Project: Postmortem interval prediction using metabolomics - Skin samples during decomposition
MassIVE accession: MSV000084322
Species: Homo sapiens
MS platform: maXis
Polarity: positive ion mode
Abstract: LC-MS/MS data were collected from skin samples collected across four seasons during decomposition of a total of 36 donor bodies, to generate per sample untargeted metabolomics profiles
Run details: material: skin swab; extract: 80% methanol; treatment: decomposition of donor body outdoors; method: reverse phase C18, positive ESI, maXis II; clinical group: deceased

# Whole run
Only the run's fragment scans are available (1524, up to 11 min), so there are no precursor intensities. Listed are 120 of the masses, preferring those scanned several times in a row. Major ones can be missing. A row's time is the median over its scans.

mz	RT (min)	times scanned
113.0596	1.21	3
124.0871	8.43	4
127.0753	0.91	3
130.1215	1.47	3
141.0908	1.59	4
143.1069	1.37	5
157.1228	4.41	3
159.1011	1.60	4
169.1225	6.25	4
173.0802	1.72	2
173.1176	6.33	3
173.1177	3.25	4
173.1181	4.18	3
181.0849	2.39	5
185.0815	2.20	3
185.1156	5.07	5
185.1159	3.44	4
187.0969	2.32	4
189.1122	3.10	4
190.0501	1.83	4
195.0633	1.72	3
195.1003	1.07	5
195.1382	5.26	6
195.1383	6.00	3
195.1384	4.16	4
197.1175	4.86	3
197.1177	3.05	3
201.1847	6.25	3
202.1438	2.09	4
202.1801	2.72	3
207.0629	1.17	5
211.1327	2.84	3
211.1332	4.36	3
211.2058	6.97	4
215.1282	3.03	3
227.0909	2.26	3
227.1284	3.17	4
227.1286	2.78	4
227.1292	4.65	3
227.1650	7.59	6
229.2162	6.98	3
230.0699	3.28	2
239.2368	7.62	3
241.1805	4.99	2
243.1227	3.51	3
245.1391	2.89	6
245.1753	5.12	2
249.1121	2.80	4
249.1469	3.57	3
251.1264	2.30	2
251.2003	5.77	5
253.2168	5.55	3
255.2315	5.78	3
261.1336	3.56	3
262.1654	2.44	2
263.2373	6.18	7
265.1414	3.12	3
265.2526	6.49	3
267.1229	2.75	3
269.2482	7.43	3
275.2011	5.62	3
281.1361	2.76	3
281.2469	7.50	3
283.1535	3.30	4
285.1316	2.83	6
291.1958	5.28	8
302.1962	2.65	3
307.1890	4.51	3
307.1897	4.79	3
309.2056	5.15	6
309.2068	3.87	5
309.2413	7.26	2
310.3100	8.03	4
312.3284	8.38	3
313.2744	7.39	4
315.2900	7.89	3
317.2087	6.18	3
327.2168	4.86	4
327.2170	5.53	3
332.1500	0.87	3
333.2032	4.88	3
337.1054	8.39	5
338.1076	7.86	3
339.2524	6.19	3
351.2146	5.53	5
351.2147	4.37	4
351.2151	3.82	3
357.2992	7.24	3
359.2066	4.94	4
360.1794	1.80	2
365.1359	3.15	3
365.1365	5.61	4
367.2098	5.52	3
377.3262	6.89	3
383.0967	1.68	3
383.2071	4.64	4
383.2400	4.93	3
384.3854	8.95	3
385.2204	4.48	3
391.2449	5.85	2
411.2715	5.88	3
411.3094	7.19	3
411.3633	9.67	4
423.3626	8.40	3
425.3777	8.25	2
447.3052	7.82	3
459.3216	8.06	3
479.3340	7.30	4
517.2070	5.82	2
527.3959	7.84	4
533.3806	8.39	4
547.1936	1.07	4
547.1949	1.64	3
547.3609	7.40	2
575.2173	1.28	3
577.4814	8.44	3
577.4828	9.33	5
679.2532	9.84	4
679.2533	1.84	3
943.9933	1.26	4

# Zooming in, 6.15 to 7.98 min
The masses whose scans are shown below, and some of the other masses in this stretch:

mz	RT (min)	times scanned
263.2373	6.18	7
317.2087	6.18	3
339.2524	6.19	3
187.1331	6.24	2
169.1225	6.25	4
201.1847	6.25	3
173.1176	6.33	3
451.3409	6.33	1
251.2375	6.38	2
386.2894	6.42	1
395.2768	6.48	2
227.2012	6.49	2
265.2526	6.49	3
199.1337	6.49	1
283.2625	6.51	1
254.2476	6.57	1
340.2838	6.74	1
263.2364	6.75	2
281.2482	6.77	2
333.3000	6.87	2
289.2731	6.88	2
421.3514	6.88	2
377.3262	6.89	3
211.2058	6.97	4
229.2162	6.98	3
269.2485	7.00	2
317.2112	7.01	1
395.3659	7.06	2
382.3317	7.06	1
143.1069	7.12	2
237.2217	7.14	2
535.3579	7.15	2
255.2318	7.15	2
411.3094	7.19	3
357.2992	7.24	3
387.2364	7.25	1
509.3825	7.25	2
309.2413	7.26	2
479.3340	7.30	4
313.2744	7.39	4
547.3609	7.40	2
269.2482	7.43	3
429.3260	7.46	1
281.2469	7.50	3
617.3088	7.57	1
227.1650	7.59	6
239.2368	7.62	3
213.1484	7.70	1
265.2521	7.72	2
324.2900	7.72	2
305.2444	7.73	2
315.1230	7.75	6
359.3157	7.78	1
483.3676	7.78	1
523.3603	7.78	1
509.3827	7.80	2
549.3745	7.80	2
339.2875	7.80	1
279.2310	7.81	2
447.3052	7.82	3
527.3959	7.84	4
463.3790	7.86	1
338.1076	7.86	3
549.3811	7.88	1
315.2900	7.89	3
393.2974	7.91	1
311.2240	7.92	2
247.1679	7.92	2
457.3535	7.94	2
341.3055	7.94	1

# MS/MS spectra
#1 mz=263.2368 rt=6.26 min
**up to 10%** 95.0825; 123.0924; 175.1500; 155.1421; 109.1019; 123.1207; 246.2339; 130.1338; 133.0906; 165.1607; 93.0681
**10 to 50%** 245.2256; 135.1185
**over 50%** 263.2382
Ion formula C18H31O+; adduct and structure open.
Peaks:
  93.0681 C7H9+
  109.1019 C8H13+
  135.1185 C10H15+
  155.1421 C10H19O+
  175.1500 C13H19+ (loss of C5H12O)
  245.2256 C18H29+ (loss of H2O)
  263.2382 C18H31O+ precursor

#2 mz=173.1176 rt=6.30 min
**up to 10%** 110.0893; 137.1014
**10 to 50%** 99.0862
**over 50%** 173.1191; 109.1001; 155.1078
Ion C9H17O3+, likely [M+H]+ of C9H16O3; structure open.
Possible structures for C9H16O3 [M+H]+ (probability):
  5-hydroxy-3-pentyloxolan-2-one, CCCCCC1CC(O)OC1=O (0.21)
  Hexacyclonate, O=C(O)CC1(CO)CCCCC1 (0.07)
  2-ethenyl-5-hydroxy-2,4-dimethylpentanoic acid, C=CC(C)(CC(C)CO)C(=O)O (0.05)
  CC(O)C1OC2(C)CCCC1O2 (0.03)
  none of these (0.64)
Peaks:
  109.1001 C8H13+ (loss of CH2O2 + H2O)
  155.1078 C9H15O2+ (loss of H2O)
  173.1191 C9H17O3+ precursor

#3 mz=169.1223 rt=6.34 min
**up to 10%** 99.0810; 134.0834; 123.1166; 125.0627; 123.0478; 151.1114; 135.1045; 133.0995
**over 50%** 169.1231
Ion C10H17O2+, likely [M+H]+ of C10H16O2; structure open.
Possible structures for C10H16O2 [M+H]+ (probability):
  3,6-dimethyl-octahydro-1-benzofuran-2-one, CC1CCC2C(C1)OC(=O)C2C (0.22)
  3-ethyl-1-oxaspiro[3.5]nonan-2-one, CCC1C(=O)OC12CCCCC2 (0.05)
  1-hydroxylimonen-2-one, C=C(C)C1CCC(C)(O)C(=O)C1 (0.03)
  none of these (0.70)
Peaks:
  99.0810 C6H11O+ (loss of C4H6O)
  123.1166 C9H15+ (loss of CH2O2)
  133.0995 C10H13+ (loss of 2 H2O)
  151.1114 C10H15O+ (loss of H2O)
  169.1231 C10H17O2+ precursor

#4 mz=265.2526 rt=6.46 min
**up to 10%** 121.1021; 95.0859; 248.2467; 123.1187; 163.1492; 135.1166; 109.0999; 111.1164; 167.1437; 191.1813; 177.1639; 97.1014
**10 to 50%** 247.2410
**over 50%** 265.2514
Ion formula C18H33O+; adduct and structure open.
Peaks:
  95.0859 C7H11+
  97.1014 C7H13+
  109.0999 C8H13+
  111.1164 C8H15+
  121.1021 C9H13+
  135.1166 C10H15+
  163.1492 C12H19+
  167.1437 C11H19O+ (loss of C7H14)
  177.1639 C13H21+ (loss of C5H12O)
  191.1813 C14H23+ (loss of C4H10O)
  247.2410 C18H31+ (loss of H2O)
  265.2514 C18H33O+ precursor

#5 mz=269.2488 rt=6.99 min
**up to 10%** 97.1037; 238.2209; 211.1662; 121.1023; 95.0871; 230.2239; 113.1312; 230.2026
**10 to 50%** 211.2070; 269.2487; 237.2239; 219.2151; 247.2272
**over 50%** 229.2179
Ion formula C17H33O2+; adduct and structure open.
Peaks:
  95.0871 C7H11+
  113.1312 C8H17+
  121.1023 C9H13+
  211.2070 C14H27O+ (loss of C3H6O)
  229.2179 C14H29O2+ (loss of C3H4)
  237.2239 C16H29O+ (loss of CH4O)
  269.2487 C17H33O2+ precursor

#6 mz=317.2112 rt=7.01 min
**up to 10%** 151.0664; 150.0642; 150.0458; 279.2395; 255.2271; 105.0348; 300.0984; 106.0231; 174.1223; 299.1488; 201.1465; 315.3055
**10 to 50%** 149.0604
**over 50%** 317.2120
Best ion formula, uncertain: C20H29O3+. A better scan would help confirm this.
Peaks:
  105.0348 C7H5O+
  149.0604 C9H9O2+
  201.1465 C11H21O3+
  317.2120 C20H29O3+ precursor

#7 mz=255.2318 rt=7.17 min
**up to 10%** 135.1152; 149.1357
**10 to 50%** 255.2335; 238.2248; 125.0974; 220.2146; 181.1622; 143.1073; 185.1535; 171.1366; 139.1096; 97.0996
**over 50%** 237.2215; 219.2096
Ion formula C16H31O2+; adduct and structure open.
Peaks:
  97.0996 C7H13+
  125.0974 C8H13O+
  135.1152 C10H15+
  143.1073 C8H15O2+
  171.1366 C10H19O2+ (loss of C6H12)
  185.1535 C11H21O2+ (loss of C5H10)
  219.2096 C16H27+ (loss of 2 H2O)
  237.2215 C16H29O+ (loss of H2O)
  255.2335 C16H31O2+ precursor

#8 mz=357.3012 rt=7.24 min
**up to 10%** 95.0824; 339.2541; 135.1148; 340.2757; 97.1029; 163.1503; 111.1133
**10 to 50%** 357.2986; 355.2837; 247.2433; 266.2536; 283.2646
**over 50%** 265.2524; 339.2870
Ion C21H41O4+, likely [M+H]+ of C21H40O4; structure open. Likely class: Glycerolipids.
Peaks:
  97.1029 C7H13+
  247.2433 C18H31+
  265.2524 C18H33O+ (loss of C3H8O3)
  283.2646 C18H35O2+ (loss of C3H6O2)
  339.2870 C21H39O3+ (loss of H2O)
  357.2986 C21H41O4+ precursor

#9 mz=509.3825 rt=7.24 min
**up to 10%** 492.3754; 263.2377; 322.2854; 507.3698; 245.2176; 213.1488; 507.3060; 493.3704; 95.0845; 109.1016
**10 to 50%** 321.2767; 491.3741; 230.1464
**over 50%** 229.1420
Ion C30H53O6+, likely [M+H]+ of C30H52O6; structure open. Likely class: Fatty Acyls.
Peaks:
  229.1420 C12H21O4+
  263.2377 C18H31O+
  321.2767 C21H37O2+
  491.3741 C30H51O5+ (loss of H2O)

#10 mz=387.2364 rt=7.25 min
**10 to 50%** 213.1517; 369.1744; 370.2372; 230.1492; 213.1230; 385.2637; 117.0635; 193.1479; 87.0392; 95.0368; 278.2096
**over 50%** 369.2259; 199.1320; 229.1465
Neutral losses: H2O to 369.2259. Formula candidates: C21H31N4O3+, score 0.09.

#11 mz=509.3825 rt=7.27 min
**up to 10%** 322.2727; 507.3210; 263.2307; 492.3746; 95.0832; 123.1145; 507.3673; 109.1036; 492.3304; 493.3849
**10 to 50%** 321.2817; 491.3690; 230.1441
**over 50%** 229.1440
Ion C30H53O6+, likely [M+H]+ of C30H52O6; structure open. Likely class: Fatty Acyls.
Peaks:
  229.1440 C12H21O4+
  321.2817 C21H37O2+
  491.3690 C30H51O5+ (loss of H2O)

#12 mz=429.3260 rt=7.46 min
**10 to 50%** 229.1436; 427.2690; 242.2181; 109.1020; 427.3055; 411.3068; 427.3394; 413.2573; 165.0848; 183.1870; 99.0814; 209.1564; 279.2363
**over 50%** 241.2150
Small ions: 109.1020 C8H13+.

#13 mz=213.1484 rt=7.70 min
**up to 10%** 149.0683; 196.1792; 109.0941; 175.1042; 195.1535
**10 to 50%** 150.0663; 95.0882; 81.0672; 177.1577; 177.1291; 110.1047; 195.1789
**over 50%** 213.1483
Best ion formula, uncertain: C12H21O3+. This spectrum alone may not be enough to confirm it.

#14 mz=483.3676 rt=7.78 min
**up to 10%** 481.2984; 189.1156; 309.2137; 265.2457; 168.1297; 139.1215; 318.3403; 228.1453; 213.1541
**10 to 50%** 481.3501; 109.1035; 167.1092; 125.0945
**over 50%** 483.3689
Ion formula C28H51O6+; adduct and structure open. Another ion of the same compound would help confirm this.

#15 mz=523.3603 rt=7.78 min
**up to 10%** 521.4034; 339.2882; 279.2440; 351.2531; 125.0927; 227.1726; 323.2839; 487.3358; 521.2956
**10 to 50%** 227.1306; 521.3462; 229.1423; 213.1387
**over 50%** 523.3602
Ion formula C28H52NaO7+; adduct and structure open. Another ion of the same compound would help confirm this.

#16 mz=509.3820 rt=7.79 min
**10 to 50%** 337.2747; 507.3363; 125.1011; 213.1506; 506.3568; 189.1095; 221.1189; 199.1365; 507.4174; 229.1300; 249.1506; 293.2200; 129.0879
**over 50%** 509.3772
Unknown.

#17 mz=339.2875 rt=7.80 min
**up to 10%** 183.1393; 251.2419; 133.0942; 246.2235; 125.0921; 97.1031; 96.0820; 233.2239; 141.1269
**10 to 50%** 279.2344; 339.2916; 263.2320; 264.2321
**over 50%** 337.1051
Ion formula C21H39O3+; adduct and structure open. A better scan would help confirm this. Some main peaks are unassigned, so the spectrum may be mixed.

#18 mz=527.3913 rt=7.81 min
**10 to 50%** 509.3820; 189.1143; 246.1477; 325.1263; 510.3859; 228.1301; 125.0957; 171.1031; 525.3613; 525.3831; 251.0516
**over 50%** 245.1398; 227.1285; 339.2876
Best ion formula, uncertain: C30H55O7+.
Peaks:
  125.0957 C8H13O+
  171.1031 C9H15O3+
  189.1143 C9H17O4+
  227.1285 C12H19O4+
  245.1398 C12H21O5+
  339.2876 C21H39O3+
  509.3820 C30H53O6+ (loss of H2O)

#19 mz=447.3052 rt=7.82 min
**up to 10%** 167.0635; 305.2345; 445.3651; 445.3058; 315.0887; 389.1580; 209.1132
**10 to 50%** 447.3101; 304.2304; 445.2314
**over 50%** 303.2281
Best ion formula, uncertain: C25H44NaO5+.
Peaks:
  303.2281 C18H32NaO2+
  447.3101 C25H44NaO5+ precursor

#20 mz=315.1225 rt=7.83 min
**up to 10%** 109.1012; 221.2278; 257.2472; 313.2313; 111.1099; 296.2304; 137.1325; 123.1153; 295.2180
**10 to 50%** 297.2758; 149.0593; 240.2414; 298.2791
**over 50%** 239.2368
Best ion formula, uncertain: C18H19O5+. A better scan would help confirm this. Some main peaks are unassigned, so the spectrum may be mixed.

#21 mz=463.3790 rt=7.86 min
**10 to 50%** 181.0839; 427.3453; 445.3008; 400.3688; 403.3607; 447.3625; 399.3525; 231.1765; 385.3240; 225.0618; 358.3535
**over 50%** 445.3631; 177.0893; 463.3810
Best ion formula, uncertain: C29H51O4+. A better scan would help confirm this.

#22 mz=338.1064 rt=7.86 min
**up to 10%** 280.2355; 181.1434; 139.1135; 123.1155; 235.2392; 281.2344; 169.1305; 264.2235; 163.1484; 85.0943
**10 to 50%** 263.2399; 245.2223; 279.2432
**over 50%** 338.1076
Small ions: 139.1135 C9H15O+.

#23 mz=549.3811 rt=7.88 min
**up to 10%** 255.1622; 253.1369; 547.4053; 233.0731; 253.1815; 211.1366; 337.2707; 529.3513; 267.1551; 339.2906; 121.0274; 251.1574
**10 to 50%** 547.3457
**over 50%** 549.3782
Ion formula C30H54NaO7+; adduct and structure open. Another ion of the same compound would help confirm this.

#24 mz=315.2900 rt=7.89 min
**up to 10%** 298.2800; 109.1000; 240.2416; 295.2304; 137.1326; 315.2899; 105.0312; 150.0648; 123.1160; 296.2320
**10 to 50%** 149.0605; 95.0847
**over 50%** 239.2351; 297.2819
Ion C19H39O3+, likely [M+H]+ of C19H38O3; structure open. Likely class: Fatty Acyls.
Possible structures for C19H38O3 [M+H]+ (probability):
  3-hydroxypropyl hexadecanoate, CCCCCCCCCCCCCCCC(=O)OCCCO (0.18)
  2-hydroxypropyl hexadecanoate, CCCCCCCCCCCCCCCC(=O)OCC(C)O (0.05)
  none of these (0.77)
Peaks:
  95.0847 C7H11+
  109.1000 C8H13+
  137.1326 C10H17+
  239.2351 C16H31O+ (loss of C3H8O2)
  297.2819 C19H37O2+ (loss of H2O)
  315.2899 C19H39O3+ precursor

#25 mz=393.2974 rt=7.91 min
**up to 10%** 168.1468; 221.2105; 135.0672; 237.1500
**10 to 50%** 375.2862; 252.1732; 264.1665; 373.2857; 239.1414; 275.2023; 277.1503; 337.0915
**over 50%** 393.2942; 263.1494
Neutral losses: H2O to 375.2862.

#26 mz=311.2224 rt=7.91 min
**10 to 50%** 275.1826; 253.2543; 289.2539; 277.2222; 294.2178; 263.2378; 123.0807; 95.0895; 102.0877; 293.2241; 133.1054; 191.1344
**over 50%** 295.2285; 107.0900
Best ion formula, uncertain: C18H31O4+. A better scan would help confirm this. Some main peaks are unassigned, so the spectrum may be mixed.

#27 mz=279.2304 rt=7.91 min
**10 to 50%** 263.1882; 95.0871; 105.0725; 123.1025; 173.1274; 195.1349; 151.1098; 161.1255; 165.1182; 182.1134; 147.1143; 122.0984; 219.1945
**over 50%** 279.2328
Best ion formula, uncertain: C18H31O2+. A better scan would help confirm this. Some main peaks are unassigned, so the spectrum may be mixed.

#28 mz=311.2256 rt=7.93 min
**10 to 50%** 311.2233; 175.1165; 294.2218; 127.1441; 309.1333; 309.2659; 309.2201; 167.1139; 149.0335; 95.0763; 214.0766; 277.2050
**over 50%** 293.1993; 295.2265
Not annotated.

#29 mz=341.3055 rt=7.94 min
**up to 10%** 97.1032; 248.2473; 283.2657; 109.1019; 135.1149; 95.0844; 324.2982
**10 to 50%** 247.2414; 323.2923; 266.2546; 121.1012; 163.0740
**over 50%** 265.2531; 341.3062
Ion C21H41O3+, likely [M+H]+ of C21H40O3; structure open. Likely class: Fatty Acyls.
Peaks:
  95.0844 C7H11+
  109.1019 C8H13+
  121.1012 C9H13+
  247.2414 C18H31+
  265.2531 C18H33O+ (loss of C3H8O2)
  283.2657 C18H35O2+ (loss of C3H6O)
  323.2923 C21H39O2+ (loss of H2O)
  341.3062 C21H41O3+ precursor

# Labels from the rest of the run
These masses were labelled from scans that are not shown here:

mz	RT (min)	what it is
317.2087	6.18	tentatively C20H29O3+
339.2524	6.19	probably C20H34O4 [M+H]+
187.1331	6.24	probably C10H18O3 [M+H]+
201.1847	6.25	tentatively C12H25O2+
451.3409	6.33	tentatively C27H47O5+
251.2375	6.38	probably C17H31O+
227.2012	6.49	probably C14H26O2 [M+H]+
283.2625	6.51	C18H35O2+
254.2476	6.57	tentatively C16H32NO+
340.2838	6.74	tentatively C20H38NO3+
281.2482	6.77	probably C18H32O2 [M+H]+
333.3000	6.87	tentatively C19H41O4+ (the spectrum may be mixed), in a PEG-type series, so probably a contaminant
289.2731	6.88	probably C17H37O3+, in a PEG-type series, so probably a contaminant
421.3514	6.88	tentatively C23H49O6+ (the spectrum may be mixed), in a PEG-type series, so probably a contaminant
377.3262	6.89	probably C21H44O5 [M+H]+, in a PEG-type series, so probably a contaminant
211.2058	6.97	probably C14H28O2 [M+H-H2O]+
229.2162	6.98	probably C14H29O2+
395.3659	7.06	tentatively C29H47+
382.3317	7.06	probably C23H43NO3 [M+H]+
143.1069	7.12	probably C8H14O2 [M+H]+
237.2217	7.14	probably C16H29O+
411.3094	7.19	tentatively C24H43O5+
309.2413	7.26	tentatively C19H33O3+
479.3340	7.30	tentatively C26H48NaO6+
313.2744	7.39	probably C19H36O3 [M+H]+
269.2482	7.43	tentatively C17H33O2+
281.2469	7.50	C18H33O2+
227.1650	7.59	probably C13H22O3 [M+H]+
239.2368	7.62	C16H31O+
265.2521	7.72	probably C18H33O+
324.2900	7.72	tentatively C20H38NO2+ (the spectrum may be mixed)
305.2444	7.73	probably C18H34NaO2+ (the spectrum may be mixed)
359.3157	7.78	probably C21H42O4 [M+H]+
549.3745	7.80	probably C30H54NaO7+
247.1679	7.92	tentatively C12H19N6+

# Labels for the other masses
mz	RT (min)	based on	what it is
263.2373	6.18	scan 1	C18H31O+
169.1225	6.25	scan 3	probably C10H16O2 [M+H]+
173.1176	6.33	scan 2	probably C9H16O3 [M+H]+
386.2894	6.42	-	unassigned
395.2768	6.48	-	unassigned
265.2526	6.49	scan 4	C18H33O+
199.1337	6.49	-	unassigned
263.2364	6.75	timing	probably [M+H-H2O]+ of the molecule that gives 281.2482 (C18H32O2)
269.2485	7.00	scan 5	C17H33O2+
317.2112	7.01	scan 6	tentatively C20H29O3+
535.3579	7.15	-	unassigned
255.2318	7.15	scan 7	C16H31O2+
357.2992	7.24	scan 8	probably C21H40O4 [M+H]+
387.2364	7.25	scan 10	unassigned
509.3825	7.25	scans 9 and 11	probably C30H52O6 [M+H]+
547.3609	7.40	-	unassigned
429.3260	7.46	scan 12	unassigned
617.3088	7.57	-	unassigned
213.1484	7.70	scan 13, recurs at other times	tentatively C12H21O3+ (perhaps background, or a peak's tail)
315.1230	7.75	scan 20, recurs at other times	tentatively C18H19O5+ (the spectrum may be mixed) (perhaps background, or a peak's tail)
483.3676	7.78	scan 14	probably C28H51O6+
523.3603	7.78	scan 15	probably C28H52NaO7+
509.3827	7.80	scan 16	unassigned
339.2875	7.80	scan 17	probably C21H39O3+ (the spectrum may be mixed)
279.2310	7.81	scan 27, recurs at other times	tentatively C18H31O2+ (the spectrum may be mixed) (perhaps background, or a peak's tail)
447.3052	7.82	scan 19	tentatively C25H44NaO5+
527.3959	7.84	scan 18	tentatively C30H55O7+
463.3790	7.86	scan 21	tentatively C29H51O4+
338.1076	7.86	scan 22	unassigned
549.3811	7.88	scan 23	probably C30H54NaO7+
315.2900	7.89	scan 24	probably C19H38O3 [M+H]+
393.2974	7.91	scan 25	unassigned
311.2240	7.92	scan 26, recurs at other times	tentatively C18H31O4+ (the spectrum may be mixed) (perhaps background, or a peak's tail)
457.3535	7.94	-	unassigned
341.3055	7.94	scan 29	probably C21H40O3 [M+H]+

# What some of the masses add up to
- At 6.77 min, 2 masses probably come from one molecule, C18H32O2: 281.2482 [M+H]+ and 263.2364 [M+H-H2O]+.